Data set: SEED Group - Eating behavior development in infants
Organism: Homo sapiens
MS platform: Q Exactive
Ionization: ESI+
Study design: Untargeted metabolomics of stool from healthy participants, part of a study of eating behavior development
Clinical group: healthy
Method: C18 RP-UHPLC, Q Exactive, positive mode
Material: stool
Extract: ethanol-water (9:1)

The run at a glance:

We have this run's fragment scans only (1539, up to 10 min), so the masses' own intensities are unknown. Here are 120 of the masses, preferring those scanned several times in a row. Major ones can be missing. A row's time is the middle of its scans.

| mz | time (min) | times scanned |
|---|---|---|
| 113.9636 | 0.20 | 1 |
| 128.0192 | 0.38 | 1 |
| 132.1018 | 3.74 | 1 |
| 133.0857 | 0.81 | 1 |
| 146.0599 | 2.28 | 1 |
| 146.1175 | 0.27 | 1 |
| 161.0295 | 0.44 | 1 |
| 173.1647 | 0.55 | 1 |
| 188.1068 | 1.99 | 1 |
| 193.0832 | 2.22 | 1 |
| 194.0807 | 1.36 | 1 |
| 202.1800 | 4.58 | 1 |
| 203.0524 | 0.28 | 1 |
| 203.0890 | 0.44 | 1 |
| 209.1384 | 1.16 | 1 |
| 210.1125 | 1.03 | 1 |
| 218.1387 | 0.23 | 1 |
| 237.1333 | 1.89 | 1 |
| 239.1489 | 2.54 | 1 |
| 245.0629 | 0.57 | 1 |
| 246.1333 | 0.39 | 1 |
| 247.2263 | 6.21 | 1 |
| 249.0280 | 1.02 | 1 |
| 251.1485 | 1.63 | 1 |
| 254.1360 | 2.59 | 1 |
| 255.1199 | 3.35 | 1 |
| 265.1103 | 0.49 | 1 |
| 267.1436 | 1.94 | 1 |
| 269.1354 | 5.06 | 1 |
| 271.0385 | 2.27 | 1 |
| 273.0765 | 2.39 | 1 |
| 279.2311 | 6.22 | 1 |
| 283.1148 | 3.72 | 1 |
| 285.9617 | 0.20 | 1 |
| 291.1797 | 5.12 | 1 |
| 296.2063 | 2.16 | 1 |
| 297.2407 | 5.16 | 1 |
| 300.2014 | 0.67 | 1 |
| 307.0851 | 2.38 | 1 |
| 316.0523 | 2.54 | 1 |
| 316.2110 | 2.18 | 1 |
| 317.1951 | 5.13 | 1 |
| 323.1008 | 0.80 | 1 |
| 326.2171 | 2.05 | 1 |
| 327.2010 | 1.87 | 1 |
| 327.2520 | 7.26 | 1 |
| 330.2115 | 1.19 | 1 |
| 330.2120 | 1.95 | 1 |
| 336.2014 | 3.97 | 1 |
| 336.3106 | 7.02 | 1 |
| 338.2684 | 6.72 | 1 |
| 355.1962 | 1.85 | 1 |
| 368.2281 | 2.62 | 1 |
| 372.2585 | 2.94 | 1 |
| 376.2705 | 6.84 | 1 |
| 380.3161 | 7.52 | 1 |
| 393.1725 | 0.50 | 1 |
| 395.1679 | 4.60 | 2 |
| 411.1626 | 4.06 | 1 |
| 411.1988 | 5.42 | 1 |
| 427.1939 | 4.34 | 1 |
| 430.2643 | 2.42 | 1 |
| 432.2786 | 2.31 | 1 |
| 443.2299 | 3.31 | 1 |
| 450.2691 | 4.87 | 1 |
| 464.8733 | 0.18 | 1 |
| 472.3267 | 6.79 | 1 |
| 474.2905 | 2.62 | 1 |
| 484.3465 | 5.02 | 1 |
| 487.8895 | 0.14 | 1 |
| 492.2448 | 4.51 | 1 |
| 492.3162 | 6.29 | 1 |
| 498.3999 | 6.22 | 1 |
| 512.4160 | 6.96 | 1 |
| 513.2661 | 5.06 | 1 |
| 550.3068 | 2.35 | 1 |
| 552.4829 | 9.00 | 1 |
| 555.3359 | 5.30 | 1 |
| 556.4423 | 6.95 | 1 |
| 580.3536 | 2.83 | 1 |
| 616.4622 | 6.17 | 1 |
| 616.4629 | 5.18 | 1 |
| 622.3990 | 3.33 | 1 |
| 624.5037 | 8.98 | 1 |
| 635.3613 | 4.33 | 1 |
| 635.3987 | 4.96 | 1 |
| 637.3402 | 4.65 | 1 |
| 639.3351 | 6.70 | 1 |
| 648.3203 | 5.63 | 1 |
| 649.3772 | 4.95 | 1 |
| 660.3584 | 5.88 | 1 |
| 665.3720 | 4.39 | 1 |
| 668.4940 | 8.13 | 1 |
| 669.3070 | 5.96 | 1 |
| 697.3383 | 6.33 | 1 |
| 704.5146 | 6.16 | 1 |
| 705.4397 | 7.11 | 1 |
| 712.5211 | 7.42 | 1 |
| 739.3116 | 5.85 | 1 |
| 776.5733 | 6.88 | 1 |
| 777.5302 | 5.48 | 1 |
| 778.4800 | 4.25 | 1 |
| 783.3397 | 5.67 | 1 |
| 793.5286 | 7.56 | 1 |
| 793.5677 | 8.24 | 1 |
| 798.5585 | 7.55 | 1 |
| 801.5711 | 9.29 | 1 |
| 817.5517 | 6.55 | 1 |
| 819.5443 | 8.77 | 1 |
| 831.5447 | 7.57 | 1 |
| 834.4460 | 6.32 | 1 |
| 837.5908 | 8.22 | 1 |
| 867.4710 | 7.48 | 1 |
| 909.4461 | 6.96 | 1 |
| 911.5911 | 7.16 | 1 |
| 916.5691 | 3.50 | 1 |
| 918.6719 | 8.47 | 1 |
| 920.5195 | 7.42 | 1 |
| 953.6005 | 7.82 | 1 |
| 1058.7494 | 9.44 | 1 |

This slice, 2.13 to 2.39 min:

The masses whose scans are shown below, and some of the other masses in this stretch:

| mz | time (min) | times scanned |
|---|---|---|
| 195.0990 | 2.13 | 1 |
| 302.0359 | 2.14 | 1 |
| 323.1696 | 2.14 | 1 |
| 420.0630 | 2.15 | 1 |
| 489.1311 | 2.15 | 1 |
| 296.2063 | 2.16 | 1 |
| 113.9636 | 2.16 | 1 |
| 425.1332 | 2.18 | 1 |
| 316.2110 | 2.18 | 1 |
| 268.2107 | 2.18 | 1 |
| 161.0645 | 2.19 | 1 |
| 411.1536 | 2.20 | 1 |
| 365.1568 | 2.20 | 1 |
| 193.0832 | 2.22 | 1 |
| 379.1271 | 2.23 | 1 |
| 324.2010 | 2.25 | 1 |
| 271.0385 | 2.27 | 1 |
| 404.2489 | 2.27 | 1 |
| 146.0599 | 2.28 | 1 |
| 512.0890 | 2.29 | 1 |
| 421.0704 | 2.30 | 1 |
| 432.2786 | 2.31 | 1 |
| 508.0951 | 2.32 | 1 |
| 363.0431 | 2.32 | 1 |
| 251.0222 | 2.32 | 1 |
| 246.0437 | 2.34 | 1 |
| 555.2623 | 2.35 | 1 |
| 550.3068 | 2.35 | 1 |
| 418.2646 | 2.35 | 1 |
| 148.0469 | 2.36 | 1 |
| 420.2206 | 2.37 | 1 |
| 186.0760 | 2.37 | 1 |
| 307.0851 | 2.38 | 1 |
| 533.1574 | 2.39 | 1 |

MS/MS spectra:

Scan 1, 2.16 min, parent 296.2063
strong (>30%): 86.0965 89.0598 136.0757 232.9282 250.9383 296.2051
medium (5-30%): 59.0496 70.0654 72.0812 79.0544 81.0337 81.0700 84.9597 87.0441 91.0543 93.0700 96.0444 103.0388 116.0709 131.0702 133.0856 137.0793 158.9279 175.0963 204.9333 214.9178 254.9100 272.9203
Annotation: Low-mass fragments fit 93.0700 C7H9+, 91.0543 C7H7+, 89.0598 C4H9O2+, 87.0441 C4H7O2+, 86.0965 C5H12N+, 81.0700 C6H9+, 81.0337 C5H5O+, 79.0544 C6H7+, 72.0812 C4H10N+, 70.0654 C4H8N+, 59.0496 C3H7O+. Often a marker: 89.0598 (polyethylene glycol unit), 86.0965 (leucine or isoleucine immonium); isomers are possible. No formula scored well. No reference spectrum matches.

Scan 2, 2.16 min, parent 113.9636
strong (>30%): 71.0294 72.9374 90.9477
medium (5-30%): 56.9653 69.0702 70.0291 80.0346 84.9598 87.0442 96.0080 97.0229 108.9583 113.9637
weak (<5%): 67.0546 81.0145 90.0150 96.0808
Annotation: Reads as iron adduct ion (FeC2H4NO+). Confidence 0.97.

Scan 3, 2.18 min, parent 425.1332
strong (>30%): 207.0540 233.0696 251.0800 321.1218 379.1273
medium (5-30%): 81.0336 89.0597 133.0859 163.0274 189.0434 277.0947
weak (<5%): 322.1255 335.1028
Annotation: Mass differences fit CH2O2 to 379.1273. Low-mass fragments fit 89.0597 C4H9O2+. No formula scored well. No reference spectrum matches.

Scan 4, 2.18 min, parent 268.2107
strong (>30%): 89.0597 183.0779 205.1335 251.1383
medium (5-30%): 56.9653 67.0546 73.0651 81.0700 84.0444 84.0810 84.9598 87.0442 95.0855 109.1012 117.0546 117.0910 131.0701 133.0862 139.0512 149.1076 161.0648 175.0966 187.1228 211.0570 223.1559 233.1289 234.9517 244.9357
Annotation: Low-mass fragments fit 109.1012 C8H13+, 95.0855 C7H11+, 84.0810 C5H10N+, 81.0700 C6H9+, 67.0546 C5H7+. No formula scored well. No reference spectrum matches.

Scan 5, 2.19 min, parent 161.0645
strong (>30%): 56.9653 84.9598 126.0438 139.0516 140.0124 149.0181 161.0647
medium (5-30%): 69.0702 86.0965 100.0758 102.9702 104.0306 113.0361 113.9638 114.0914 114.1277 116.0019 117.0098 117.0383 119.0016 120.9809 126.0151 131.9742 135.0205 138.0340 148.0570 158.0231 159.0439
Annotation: Low-mass fragments fit 69.0702 C5H9+. No formula scored well. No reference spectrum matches.

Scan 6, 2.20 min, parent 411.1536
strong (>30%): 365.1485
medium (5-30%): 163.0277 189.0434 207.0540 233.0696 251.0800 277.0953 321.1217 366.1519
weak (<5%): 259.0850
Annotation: Mass differences fit CH2O2 to 365.1485. Ranked ion formulas (unconfirmed): C14H27N4O8S+ 0.23. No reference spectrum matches.

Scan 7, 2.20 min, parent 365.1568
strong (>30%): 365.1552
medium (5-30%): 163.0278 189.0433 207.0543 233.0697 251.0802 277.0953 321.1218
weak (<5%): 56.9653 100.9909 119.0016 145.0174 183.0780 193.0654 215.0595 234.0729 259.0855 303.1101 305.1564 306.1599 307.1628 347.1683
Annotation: Tentative composition C14H30KO8+. Another ion of the same compound would help confirm this.

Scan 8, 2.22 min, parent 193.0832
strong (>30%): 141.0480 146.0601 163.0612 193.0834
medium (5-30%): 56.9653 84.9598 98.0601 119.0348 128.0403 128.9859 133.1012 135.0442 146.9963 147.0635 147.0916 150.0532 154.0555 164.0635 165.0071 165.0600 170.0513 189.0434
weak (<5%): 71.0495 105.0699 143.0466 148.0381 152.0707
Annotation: Low-mass fragments fit 147.0916 C9H11N2+. No formula scored well. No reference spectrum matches.

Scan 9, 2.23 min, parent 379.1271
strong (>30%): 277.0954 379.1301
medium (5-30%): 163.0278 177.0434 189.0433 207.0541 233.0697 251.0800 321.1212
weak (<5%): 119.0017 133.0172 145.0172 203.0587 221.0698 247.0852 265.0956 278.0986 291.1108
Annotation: Likely metal adduct ion. Confidence 0.53.

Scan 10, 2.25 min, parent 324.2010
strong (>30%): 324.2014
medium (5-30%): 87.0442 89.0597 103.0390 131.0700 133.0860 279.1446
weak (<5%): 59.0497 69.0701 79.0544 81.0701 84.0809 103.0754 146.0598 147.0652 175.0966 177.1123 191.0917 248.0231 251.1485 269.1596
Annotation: Tentative composition C14H30NO7+. Another ion of the same compound would help confirm this. Confidence 0.79.
Peak formulas, by exact mass:
- 59.0497 C3H7O+
- 69.0701 C5H9+
- 79.0544 C6H7+
- 81.0701 C6H9+
- 84.0809 C5H10N+
- 87.0442 C4H7O2+
- 89.0597 C4H9O2+
- 103.0390 C4H7O3+
- 103.0754 C5H11O2+
- 131.0700 C6H11O3+ loss of C8H19NO4
- 146.0598 C9H8NO+
- 147.0652 C6H11O4+ loss of C8H19NO3
- 175.0966 C8H15O4+ loss of C6H15NO3
- 177.1123 C8H17O4+ loss of C6H13NO3
- 191.0917 C8H15O5+ loss of C6H15NO2
- 251.1485 C11H23O6+ loss of C3H7NO
- 269.1596 C11H25O7+ loss of C3H5N
- 279.1446 C12H23O7+ loss of C2H7N
- 324.2014 C14H30NO7+ (precursor)

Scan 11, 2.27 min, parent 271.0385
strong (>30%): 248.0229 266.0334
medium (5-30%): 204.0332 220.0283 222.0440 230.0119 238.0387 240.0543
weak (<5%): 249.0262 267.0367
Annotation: Likely metal adduct ion. Confidence 0.66.

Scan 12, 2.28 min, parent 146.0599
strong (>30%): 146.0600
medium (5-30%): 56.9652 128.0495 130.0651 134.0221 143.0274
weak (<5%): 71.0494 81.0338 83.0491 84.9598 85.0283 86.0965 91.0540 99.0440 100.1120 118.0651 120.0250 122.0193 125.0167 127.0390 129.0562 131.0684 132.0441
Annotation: Ion formula C9H8NO+; adduct and structure open.

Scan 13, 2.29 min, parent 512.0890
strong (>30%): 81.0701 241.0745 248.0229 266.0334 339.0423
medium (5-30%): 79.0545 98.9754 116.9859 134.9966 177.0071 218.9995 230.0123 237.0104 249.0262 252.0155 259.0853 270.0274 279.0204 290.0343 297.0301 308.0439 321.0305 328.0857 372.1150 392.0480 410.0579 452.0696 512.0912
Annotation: Low-mass fragments fit 81.0701 C6H9+, 79.0545 C6H7+. No formula scored well. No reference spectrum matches.

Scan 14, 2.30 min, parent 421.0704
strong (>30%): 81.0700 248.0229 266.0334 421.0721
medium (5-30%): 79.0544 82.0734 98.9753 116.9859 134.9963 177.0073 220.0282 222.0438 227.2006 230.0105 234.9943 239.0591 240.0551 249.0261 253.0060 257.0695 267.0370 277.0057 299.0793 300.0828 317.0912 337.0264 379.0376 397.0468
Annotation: Low-mass fragments fit 81.0700 C6H9+, 79.0544 C6H7+. No formula scored well. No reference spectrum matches.

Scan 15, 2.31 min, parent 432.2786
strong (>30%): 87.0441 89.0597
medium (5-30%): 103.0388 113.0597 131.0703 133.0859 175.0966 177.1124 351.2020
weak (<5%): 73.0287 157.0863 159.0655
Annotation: Likely Nonaethylene glycol, OCCOCCOCCOCCOCCOCCOCCOCCOCCO (C18H38O10, [M+NH4]+). Confidence 0.78. Class: Organooxygen compounds.
Peak formulas, by exact mass:
- 73.0287 C3H5O2+
- 87.0441 C4H7O2+
- 89.0597 C4H9O2+ from *CCOCCO
- 103.0388 C4H7O3+
- 113.0597 C6H9O2+
- 131.0703 C6H11O3+
- 157.0863 C8H13O3+
- 159.0655 C7H11O4+
- 175.0966 C8H15O4+
- 177.1124 C8H17O4+ from *CCOCCOCCOCCO
- 351.2020 C16H31O8+
Chance of each structure for C18H38O10 [M+NH4]+:
- 0.78 Nonaethylene glycol, OCCOCCOCCOCCOCCOCCOCCOCCOCCO
- 0.22 other

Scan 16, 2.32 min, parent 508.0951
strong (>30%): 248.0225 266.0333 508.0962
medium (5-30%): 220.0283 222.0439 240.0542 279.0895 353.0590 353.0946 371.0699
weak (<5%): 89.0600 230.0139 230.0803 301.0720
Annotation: Ranked ion formulas (unconfirmed): C19H26NO11S2+ 0.09. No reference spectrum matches.

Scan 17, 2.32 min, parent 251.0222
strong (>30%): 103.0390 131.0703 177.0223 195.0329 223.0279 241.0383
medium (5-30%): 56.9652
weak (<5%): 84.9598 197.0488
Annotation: Reads as calcium adduct ion (CaC10H11O5+). Confidence 0.95.

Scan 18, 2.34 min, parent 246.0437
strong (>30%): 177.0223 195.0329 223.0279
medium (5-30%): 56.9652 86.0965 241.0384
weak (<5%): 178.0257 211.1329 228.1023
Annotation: Reads as calcium adduct ion (CaC11H12NO3+). Confidence 0.63.

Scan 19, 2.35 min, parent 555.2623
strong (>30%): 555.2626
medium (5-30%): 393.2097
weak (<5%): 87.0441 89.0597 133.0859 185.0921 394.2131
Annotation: Ion C22H44NaO14+, likely [M+Na]+ of C22H44O14; structure open. Confidence 0.77.
Peak formulas, by exact mass:
- 87.0441 C4H7O2+
- 89.0597 C4H9O2+
- 393.2097 C16H34NaO9+ loss of C6H10O5
- 555.2626 C22H44NaO14+ (precursor)
Chance of each structure for C22H44O14 [M+Na]+:
- 0.18 OCCOCCOCCOCCOCCOCCOCCOCCOC1OC(CO)C(O)C(O)C1O (in silico)
- 0.82 other

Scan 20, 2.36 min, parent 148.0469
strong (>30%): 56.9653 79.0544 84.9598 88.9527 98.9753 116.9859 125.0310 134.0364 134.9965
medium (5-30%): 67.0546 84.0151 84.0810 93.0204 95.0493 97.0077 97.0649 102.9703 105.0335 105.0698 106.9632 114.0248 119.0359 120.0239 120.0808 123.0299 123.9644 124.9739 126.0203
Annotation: No formula scored well. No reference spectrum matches.

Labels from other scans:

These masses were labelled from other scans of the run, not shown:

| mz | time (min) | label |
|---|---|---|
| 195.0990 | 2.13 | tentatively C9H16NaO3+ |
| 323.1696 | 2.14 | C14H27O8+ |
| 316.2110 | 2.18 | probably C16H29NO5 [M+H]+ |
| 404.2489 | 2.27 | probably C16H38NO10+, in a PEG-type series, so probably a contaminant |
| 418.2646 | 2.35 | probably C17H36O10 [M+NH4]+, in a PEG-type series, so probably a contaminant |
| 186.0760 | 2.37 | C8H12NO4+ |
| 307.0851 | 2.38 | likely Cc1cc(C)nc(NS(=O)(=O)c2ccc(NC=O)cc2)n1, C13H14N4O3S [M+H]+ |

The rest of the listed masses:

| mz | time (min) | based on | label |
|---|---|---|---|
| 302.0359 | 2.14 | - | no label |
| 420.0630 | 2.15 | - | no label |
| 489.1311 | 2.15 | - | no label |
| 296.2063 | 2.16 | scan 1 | no label |
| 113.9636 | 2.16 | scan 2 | probably an iron adduct ion |
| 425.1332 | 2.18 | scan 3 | no label |
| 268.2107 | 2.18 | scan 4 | no label |
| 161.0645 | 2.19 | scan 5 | no label |
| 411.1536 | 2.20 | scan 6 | no label |
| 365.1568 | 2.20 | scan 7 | tentatively C14H30KO8+ |
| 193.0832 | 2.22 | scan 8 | no label |
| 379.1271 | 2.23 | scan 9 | probably a metal adduct ion |
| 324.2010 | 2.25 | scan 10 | tentatively C14H30NO7+ |
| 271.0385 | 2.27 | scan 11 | probably a metal adduct ion |
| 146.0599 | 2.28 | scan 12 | probably C9H8NO+ |
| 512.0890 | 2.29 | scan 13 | no label |
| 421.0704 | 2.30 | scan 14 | no label |
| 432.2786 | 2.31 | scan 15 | likely Nonaethylene glycol, C18H38O10 [M+NH4]+, usually a lab contaminant |
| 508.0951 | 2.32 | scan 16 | no label |
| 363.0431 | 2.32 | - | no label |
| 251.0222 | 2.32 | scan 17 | probably a calcium adduct ion |
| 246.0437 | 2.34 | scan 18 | probably a calcium adduct ion |
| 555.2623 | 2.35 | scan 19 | probably C22H44O14 [M+Na]+ |
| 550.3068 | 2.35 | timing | probably [M+NH4]+ of the molecule that gives 555.2623 (C22H44O14) |
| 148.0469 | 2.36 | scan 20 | no label |
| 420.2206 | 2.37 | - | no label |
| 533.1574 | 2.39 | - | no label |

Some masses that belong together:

- At 2.35 min, 2 masses probably come from one molecule, C22H44O14: 555.2623 [M+Na]+ and 550.3068 [M+NH4]+.